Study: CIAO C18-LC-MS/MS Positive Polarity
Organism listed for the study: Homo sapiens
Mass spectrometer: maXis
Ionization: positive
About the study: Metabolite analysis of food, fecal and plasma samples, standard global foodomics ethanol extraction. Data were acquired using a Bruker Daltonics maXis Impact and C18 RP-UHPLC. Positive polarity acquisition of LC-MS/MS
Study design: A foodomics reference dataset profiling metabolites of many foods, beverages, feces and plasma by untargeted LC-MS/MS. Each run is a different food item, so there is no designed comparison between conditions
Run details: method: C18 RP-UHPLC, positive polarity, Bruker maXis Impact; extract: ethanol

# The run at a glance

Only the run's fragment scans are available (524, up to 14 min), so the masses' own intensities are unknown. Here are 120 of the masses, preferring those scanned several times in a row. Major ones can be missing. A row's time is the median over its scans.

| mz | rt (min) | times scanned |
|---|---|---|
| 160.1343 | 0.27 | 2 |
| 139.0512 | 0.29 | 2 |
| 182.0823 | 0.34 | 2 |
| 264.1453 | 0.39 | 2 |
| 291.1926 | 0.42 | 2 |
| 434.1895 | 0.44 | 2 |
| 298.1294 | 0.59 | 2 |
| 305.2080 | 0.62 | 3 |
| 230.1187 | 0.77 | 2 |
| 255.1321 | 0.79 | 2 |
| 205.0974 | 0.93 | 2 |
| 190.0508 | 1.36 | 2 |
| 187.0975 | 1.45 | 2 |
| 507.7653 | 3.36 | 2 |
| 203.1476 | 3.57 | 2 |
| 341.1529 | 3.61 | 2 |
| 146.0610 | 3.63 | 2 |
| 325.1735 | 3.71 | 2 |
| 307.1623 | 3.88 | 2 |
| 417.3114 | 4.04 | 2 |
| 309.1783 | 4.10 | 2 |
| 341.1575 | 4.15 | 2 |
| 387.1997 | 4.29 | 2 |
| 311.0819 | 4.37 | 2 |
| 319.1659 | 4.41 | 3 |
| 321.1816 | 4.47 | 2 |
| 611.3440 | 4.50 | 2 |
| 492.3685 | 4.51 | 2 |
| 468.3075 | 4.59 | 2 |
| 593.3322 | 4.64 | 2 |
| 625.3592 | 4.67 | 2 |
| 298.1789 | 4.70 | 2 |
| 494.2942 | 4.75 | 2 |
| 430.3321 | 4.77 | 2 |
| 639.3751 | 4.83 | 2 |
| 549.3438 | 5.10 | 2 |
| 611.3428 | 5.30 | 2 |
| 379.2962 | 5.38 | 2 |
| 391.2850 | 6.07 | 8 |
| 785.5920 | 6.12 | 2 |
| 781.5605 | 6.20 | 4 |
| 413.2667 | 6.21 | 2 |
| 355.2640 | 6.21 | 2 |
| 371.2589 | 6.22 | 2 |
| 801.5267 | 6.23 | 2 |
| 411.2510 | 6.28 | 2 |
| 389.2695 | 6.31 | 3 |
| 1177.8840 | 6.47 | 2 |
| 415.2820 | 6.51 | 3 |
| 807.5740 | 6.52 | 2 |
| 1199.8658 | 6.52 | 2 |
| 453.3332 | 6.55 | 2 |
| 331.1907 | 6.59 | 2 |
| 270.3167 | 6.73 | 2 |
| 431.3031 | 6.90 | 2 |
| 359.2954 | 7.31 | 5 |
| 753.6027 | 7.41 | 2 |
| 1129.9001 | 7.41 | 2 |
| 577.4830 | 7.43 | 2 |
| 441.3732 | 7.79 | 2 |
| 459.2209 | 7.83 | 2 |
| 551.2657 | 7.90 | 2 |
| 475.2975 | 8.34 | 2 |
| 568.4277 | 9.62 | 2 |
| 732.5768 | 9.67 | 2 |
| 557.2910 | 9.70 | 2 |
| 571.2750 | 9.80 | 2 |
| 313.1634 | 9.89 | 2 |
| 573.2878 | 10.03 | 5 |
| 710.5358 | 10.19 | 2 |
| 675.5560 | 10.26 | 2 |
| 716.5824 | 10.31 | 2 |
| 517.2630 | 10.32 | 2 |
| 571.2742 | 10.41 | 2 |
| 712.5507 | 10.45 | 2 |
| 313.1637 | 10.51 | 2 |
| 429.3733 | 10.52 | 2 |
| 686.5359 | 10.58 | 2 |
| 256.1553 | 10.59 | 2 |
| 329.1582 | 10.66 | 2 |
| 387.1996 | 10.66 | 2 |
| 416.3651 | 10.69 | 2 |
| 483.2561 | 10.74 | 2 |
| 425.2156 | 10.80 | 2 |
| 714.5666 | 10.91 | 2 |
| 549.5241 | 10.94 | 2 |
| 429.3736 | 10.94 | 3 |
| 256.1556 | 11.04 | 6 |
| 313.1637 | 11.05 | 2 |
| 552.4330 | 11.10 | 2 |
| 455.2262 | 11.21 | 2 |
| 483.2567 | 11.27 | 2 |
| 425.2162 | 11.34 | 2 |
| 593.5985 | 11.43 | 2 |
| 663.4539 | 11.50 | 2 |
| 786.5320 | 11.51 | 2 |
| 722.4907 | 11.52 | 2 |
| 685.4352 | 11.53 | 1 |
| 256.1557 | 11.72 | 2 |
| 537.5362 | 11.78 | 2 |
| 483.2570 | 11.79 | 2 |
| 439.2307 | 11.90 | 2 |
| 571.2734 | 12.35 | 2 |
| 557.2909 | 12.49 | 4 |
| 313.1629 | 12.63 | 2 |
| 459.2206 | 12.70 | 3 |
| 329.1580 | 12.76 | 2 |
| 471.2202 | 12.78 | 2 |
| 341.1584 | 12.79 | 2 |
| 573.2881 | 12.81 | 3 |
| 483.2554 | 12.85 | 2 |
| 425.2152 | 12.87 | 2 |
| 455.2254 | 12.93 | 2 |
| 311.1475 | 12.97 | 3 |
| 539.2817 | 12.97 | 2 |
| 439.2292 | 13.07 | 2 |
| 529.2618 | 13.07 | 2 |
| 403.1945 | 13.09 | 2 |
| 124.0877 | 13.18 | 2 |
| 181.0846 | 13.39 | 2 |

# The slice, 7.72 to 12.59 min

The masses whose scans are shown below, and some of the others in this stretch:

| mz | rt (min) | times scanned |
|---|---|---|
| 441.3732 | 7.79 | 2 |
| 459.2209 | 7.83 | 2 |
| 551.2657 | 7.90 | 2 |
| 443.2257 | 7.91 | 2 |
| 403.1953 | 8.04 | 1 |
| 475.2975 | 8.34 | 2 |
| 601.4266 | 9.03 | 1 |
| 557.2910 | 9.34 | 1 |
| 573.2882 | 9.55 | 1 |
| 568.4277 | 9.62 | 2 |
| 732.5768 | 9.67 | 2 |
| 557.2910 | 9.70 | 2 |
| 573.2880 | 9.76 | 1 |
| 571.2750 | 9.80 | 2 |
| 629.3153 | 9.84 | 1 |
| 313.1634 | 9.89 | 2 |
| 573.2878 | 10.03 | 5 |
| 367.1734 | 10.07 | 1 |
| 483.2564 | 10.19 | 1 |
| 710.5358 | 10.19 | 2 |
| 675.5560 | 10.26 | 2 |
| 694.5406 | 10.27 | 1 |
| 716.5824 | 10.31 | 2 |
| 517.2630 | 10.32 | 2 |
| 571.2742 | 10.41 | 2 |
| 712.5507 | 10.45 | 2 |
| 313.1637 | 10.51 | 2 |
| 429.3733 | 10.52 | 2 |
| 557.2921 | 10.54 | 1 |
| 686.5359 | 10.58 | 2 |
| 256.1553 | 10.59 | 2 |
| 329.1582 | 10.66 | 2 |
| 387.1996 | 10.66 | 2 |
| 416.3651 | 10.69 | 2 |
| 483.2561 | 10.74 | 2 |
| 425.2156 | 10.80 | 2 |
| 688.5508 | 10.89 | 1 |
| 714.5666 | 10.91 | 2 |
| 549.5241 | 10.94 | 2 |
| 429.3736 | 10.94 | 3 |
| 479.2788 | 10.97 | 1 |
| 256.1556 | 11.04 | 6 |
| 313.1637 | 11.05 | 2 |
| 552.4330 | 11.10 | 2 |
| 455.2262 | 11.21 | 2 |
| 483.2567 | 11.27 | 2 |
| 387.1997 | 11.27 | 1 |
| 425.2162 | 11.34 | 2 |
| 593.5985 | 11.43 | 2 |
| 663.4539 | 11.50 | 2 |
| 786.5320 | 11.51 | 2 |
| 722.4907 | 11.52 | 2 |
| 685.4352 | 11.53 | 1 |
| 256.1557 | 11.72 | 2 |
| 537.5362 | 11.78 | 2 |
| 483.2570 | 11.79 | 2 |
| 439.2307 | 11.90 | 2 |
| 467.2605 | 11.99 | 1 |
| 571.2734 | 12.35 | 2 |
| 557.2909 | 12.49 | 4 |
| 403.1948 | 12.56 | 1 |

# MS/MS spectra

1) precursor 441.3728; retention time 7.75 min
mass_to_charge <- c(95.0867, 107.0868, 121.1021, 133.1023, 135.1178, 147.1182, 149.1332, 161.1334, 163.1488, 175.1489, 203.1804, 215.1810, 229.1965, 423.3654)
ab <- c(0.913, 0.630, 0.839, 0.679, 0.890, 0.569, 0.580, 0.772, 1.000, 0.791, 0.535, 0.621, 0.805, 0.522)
The ion is C30H49O2+. (p = 1.00).
Annotated peaks:
  95.0867 = C7H11+
  107.0868 = C8H11+
  133.1023 = C10H13+
  135.1178 = C10H15+
  147.1182 = C11H15+
  149.1332 = C11H17+
  161.1334 = C12H17+
  163.1488 = C12H19+
  175.1489 = C13H19+
  203.1804 = C15H23+
  215.1810 = C16H23+
  229.1965 = C17H25+
  423.3654 = C30H47O+ loss of H2O

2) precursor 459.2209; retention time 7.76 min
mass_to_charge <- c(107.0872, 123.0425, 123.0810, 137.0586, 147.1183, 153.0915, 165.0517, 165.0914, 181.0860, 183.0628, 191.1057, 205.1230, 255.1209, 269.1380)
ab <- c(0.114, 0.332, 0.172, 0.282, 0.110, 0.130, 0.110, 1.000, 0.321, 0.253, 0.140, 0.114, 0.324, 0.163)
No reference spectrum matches. No confident formula. Low-mass fragments fit 147.1183 C11H15+.

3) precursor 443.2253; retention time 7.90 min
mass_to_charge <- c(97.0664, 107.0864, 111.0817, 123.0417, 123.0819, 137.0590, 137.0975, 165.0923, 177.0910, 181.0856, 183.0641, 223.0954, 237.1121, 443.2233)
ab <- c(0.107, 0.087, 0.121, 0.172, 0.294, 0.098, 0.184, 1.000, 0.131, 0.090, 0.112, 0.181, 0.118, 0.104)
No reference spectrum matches. No confident formula. Low-mass fragments fit 137.0975 C9H13O+, 111.0817 C7H11O+, 107.0864 C8H11+.

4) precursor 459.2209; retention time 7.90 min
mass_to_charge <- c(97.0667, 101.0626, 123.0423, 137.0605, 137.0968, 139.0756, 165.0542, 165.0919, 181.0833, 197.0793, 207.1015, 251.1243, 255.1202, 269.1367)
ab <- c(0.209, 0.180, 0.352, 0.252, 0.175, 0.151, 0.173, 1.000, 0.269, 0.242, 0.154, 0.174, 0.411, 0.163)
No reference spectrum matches. No confident formula.

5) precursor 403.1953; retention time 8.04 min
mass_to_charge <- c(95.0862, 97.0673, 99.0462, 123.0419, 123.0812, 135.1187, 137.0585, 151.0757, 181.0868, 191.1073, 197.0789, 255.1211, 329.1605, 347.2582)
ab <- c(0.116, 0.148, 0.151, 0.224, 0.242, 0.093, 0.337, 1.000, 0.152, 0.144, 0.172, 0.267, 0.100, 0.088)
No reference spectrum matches. No confident formula. Low-mass fragments fit 95.0862 C7H11+.

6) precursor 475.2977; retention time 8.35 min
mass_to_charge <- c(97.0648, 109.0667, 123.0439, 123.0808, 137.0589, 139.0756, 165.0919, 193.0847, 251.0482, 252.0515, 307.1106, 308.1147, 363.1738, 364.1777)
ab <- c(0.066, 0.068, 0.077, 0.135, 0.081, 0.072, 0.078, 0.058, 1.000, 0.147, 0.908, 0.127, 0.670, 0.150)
Likely formula C28H43O4P ([M+H]+, ion C28H44O4P+). (p = 0.88).
Annotated peaks:
  97.0648 = C6H9O+
  251.0482 = C12H12O4P+
  307.1106 = C16H20O4P+ loss of C12H24
  363.1738 = C20H28O4P+ loss of C8H16
Possible structures for C28H43O4P [M+H]+ (probability):
  bis(2,4-ditert-butylphenyl) hydrogen phosphate, CC(C)(C)c1ccc(OP(=O)(O)Oc2ccc(C(C)(C)C)cc2C(C)(C)C)c(C(C)(C)C)c1 44%
  bis(2,6-ditert-butylphenyl) hydrogen phosphate, CC(C)(C)c1cccc(C(C)(C)C)c1OP(=O)(O)Oc1c(C(C)(C)C)cccc1C(C)(C)C 7%
  bis(4-tert-butylphenyl) 2-ethylhexyl phosphate, CCCCC(CC)COP(=O)(Oc1ccc(C(C)(C)C)cc1)Oc1ccc(C(C)(C)C)cc1 4%
  CC(C)(C)CC(C)(C)c1ccc(OP(=O)(O)Oc2ccc(C(C)(C)CC(C)(C)C)cc2)cc1 3%
  other 42%

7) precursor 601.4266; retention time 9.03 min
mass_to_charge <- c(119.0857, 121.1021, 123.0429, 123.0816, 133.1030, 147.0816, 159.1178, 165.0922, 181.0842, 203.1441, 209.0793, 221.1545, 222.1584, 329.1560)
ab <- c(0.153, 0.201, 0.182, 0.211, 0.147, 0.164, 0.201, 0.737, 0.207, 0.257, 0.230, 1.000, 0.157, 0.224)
The ion is C40H57O4+. (p = 1.00).
Annotated peaks:
  119.0857 = C9H11+
  133.1030 = C10H13+
  147.0816 = C10H11O+
  159.1178 = C12H15+
  165.0922 = C10H13O2+
  203.1441 = C14H19O+
  221.1545 = C14H21O2+
  329.1560 = C23H21O2+

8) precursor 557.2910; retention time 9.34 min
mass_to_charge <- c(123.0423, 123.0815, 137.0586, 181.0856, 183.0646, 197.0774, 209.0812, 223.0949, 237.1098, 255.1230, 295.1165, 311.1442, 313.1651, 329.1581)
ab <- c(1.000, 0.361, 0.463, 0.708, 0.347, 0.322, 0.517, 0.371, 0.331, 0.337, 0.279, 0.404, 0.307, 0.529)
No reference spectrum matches. No confident formula.

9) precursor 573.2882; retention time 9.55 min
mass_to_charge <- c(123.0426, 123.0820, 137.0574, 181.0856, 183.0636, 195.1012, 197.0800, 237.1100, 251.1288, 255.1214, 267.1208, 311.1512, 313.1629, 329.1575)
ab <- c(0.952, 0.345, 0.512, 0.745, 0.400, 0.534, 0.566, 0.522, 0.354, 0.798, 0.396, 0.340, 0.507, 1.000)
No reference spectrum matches. No confident formula.

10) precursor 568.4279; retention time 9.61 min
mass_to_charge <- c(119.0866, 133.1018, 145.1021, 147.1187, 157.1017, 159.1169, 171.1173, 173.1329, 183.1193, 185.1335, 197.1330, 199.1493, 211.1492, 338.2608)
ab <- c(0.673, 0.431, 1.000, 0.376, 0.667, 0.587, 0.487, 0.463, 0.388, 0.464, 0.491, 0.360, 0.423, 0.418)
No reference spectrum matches. No confident formula. Low-mass fragments fit 173.1329 C13H17+, 171.1173 C13H15+, 157.1017 C12H13+, 145.1021 C11H13+, 133.1018 C10H13+, 119.0866 C9H11+.

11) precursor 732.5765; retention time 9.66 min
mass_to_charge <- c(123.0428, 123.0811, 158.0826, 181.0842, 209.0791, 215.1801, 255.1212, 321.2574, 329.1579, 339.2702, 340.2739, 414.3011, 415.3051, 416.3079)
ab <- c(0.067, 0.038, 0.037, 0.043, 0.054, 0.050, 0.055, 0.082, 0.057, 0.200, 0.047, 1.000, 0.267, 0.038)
Tentative composition C44H78NO7+. This scan alone may not settle the call. (p = 0.84).
Annotated peaks:
  215.1801 = C16H23+
  339.2702 = C24H35O+

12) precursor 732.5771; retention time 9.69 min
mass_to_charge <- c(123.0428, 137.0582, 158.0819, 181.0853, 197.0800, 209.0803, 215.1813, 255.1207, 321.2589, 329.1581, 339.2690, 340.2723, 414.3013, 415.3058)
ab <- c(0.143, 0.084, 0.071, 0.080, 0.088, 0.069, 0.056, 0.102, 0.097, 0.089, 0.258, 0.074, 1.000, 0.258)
Likely formula C44H77NO7 ([M+H]+, ion C44H78NO7+). This scan alone may not settle the call. (p = 0.81).
Annotated peaks:
  158.0819 = C7H12NO3+
  215.1813 = C16H23+
  321.2589 = C24H33+
  339.2690 = C24H35O+
  414.3013 = C26H40NO3+
Possible structures for C44H77NO7 [M+H]+ (probability):
  CCCCCCC(O)CCCCCCCCCCC(=O)OC1CCC2(C)C(CCC3C2CC(O)C2(C)C(C(C)CCC(=O)NCC(=O)O)CCC32)C1 (in silico) 13%
  other 87%

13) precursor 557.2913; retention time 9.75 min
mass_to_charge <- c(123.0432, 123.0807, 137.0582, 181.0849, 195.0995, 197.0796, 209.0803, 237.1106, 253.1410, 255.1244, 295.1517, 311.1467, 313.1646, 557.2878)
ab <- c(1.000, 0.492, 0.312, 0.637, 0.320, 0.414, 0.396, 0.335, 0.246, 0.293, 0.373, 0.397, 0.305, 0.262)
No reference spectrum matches. No confident formula.

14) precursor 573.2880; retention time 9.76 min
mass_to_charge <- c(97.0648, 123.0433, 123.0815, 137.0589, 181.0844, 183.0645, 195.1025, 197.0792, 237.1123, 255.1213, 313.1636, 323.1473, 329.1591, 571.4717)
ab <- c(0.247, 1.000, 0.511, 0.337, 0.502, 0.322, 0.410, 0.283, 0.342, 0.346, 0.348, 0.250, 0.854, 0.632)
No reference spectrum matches. No confident formula.

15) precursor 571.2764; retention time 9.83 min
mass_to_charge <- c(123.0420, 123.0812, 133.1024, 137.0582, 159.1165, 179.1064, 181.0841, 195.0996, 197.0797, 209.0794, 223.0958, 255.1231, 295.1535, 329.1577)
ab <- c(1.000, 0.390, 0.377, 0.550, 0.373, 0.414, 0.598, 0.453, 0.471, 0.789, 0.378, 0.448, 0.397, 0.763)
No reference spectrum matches. No confident formula. Low-mass fragments fit 133.1024 C10H13+.

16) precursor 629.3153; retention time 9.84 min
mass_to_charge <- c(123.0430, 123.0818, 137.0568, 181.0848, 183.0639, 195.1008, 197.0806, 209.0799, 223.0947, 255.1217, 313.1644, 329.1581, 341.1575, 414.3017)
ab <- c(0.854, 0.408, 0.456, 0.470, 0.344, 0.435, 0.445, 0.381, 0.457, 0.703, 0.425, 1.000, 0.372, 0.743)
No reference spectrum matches. Formula candidates: C29H50NaO13+, score 0.11.

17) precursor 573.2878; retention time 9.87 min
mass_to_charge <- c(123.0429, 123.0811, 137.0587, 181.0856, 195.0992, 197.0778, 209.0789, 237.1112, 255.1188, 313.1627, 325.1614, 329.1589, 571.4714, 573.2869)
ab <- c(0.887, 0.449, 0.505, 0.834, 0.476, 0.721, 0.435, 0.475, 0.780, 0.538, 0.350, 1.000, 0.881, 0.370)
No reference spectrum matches. No confident formula.

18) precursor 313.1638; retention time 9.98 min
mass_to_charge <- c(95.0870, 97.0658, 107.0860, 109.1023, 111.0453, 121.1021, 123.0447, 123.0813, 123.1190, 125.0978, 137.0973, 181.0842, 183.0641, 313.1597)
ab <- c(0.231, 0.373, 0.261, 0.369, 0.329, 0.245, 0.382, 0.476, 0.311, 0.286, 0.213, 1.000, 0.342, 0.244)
Tentative composition C14H26NaO6+. This ion alone may not settle the call. (p = 0.55).
Annotated peaks:
  95.0870 = C7H11+
  97.0658 = C6H9O+
  107.0860 = C8H11+
  109.1023 = C8H13+
  111.0453 = C6H7O2+
  125.0978 = C8H13O+ loss of C6H13NaO5
  137.0973 = C9H13O+
  181.0842 = C8H14NaO3+ loss of C6H12O3
  183.0641 = C7H12NaO4+ loss of C7H14O2

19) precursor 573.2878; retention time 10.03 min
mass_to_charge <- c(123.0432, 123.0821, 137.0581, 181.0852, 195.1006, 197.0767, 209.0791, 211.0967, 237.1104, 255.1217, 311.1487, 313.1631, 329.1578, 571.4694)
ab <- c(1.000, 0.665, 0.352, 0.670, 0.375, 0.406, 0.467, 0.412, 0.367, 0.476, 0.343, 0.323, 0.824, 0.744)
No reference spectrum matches. No confident formula.

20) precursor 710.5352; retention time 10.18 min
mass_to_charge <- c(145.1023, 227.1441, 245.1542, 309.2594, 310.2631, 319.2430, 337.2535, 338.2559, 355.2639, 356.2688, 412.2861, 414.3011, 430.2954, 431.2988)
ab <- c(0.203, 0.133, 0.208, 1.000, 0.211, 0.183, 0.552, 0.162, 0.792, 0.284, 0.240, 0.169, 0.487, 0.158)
Likely formula C44H71NO6 ([M+H]+, ion C44H72NO6+). (p = 0.94).
Annotated peaks:
  145.1023 = C11H13+
  227.1441 = C16H19O+
  245.1542 = C16H21O2+
  309.2594 = C23H33+
  319.2430 = C24H31+
  337.2535 = C24H33O+
  355.2639 = C24H35O2+
  412.2861 = C26H38NO3+
Possible structures for C44H71NO6 [M+H]+ (probability):
  CCCCCC=CCC=CCCCCCCCC(=O)OC1CCC2(C)C(CCC3C2CC(=O)C2(C)C(C(C)CCC(=O)NCC(=O)O)CCC32)C1 (in silico) 21%
  other 79%

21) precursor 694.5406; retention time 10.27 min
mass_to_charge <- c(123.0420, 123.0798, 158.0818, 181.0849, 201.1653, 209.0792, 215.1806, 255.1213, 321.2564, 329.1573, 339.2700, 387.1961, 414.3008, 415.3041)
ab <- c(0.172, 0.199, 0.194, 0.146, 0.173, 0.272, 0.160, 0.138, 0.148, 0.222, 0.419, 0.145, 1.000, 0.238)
Tentative composition C44H72NO5+. This ion alone may not settle the call.

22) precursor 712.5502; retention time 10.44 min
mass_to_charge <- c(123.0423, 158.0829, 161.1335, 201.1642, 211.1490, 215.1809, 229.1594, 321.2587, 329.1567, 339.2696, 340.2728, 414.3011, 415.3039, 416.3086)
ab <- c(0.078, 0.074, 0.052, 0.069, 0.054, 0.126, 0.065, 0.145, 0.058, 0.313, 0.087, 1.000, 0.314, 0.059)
The ion is C44H74NO6+. (p = 0.96).
Annotated peaks:
  158.0829 = C7H12NO3+
  161.1335 = C12H17+
  201.1642 = C15H21+
  211.1490 = C16H19+
  215.1809 = C16H23+
  229.1594 = C16H21O+
  321.2587 = C24H33+
  329.1567 = C23H21O2+
  339.2696 = C24H35O+

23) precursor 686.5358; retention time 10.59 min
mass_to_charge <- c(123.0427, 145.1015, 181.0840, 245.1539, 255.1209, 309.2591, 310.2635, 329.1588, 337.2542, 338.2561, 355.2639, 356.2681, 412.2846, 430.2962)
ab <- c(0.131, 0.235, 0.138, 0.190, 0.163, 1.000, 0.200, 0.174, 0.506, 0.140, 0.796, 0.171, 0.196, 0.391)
Likely formula C42H71NO6 ([M+H]+, ion C42H72NO6+). (p = 0.94).
Annotated peaks:
  145.1015 = C11H13+
  309.2591 = C23H33+
  337.2542 = C24H33O+
  355.2639 = C24H35O2+
  412.2846 = C23H40O6+•
  430.2962 = C26H40NO4+
Possible structures for C42H71NO6 [M+H]+ (probability):
  CCCCCCCCCCCCCCCC(=O)OC1CCC2(C)C(CCC3C2CC(=O)C2(C)C(C(C)CCC(=O)NCC(=O)O)CCC32)C1 (in silico) 22%
  other 78%

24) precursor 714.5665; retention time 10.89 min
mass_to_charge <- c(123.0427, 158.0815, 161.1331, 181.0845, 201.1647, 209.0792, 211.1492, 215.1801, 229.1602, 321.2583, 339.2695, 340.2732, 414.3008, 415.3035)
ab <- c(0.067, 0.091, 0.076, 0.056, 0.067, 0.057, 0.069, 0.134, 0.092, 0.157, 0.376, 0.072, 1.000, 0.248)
The ion is C44H76NO6+. (p = 0.94).
Annotated peaks:
  158.0815 = C7H12NO3+
  161.1331 = C12H17+
  201.1647 = C15H21+
  211.1492 = C16H19+
  215.1801 = C16H23+
  229.1602 = C16H21O+
  321.2583 = C24H33+
  339.2695 = C24H35O+

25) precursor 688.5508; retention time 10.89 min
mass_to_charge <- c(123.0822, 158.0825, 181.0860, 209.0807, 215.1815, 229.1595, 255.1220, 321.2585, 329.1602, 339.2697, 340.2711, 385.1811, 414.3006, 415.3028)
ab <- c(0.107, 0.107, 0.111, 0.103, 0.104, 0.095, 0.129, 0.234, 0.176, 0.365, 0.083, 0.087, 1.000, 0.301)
Likely formula C42H73NO6 ([M+H]+, ion C42H74NO6+). (p = 0.92).
Annotated peaks:
  158.0825 = C7H12NO3+
  215.1815 = C16H23+
  229.1595 = C16H21O+
  321.2585 = C24H33+
  339.2697 = C24H35O+
Possible structures for C42H73NO6 [M+H]+ (probability):
  CCCCCCCCCCCCCCCC(=O)OC1CCC2(C)C(CCC3C2CC(O)C2(C)C(C(C)CCC(=O)NCC(=O)O)CCC32)C1 43%
  CCCCCCCCCCCCCCCC(=O)OC1CC2C(CCC3CC(O)CCC32C)C2CCC(C(C)CCC(=O)NCC(=O)O)C12C (in silico) 3%
  CCCCCCCCCCCCCCCC(=O)OC1CC2CC(O)CCC2(C)C2CCC3(C)C(C(C)CCC(=O)NCC(=O)O)CCC3C12 (in silico) 3%
  other 51%

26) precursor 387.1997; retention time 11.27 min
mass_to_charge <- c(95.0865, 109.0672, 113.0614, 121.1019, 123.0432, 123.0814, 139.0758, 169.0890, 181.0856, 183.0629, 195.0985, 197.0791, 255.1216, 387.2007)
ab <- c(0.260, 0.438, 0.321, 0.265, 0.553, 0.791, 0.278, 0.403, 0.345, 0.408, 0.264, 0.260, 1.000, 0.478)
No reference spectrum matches. No confident formula. Low-mass fragments fit 95.0865 C7H11+.

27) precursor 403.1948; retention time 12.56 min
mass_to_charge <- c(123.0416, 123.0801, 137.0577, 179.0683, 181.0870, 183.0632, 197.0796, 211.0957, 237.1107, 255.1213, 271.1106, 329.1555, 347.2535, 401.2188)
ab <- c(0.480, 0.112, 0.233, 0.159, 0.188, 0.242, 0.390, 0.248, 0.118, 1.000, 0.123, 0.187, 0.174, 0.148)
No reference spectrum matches. No confident formula.

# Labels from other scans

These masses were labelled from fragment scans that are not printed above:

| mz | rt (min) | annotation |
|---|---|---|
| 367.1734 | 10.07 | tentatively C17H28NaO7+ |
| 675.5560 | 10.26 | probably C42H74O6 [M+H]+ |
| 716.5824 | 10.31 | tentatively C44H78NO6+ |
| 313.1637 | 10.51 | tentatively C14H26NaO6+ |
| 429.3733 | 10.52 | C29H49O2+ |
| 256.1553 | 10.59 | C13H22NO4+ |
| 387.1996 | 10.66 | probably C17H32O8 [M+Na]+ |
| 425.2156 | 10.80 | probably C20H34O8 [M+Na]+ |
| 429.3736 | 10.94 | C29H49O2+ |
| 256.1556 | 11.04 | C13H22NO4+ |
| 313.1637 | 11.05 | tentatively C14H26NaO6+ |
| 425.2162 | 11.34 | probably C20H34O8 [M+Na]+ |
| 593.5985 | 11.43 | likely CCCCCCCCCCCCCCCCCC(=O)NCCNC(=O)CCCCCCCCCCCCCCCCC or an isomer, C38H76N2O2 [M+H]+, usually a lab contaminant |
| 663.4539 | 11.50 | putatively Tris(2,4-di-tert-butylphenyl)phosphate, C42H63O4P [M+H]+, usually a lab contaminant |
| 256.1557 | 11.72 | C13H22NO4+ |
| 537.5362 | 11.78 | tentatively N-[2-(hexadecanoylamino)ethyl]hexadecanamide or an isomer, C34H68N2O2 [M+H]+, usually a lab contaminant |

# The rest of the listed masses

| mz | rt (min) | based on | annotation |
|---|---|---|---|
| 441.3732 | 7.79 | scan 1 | C30H49O2+ |
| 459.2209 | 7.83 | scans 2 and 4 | not assigned |
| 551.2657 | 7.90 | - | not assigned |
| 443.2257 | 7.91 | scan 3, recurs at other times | not assigned (perhaps background, or a peak's tail) |
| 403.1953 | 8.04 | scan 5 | not assigned |
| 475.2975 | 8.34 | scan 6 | probably C28H43O4P [M+H]+ |
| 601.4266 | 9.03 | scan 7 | C40H57O4+ |
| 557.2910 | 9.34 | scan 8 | not assigned |
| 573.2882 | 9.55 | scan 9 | not assigned |
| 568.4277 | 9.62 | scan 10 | not assigned |
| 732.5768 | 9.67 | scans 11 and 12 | probably C44H77NO7 [M+H]+ |
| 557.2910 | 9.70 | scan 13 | not assigned |
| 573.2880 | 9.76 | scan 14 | not assigned |
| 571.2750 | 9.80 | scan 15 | not assigned |
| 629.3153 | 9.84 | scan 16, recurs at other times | not assigned (perhaps background, or a peak's tail) |
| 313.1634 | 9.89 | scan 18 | tentatively C14H26NaO6+ |
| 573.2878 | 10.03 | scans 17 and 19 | not assigned |
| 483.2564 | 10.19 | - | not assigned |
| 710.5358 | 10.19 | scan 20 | probably C44H71NO6 [M+H]+ |
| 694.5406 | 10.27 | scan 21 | tentatively C44H72NO5+ |
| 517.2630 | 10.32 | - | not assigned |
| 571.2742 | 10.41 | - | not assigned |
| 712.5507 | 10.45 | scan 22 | C44H74NO6+ |
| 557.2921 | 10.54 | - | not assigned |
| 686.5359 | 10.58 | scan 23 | probably C42H71NO6 [M+H]+ |
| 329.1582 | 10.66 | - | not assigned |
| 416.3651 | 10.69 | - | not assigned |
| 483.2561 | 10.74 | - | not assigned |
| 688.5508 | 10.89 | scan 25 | probably C42H73NO6 [M+H]+ |
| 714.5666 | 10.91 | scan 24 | C44H76NO6+ |
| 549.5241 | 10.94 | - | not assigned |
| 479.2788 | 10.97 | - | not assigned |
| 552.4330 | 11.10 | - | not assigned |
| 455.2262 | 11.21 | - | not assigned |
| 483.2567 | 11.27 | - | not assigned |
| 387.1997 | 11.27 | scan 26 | not assigned |
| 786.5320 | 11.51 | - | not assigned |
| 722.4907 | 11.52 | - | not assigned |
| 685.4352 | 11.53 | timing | probably [M+Na]+ of the molecule that gives 663.4539 (putatively Tris(2,4-di-tert-butylphenyl)phosphate), usually a lab contaminant |
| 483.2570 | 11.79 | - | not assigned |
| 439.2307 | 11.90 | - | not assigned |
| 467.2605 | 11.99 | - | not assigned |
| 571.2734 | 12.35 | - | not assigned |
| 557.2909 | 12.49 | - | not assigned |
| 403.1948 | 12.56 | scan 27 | not assigned |

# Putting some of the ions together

- At 11.50 min, 2 masses probably come from one molecule, putatively Tris(2,4-di-tert-butylphenyl)phosphate (C42H63O4P), usually a lab contaminant: 663.4539 [M+H]+ and 685.4352 [M+Na]+.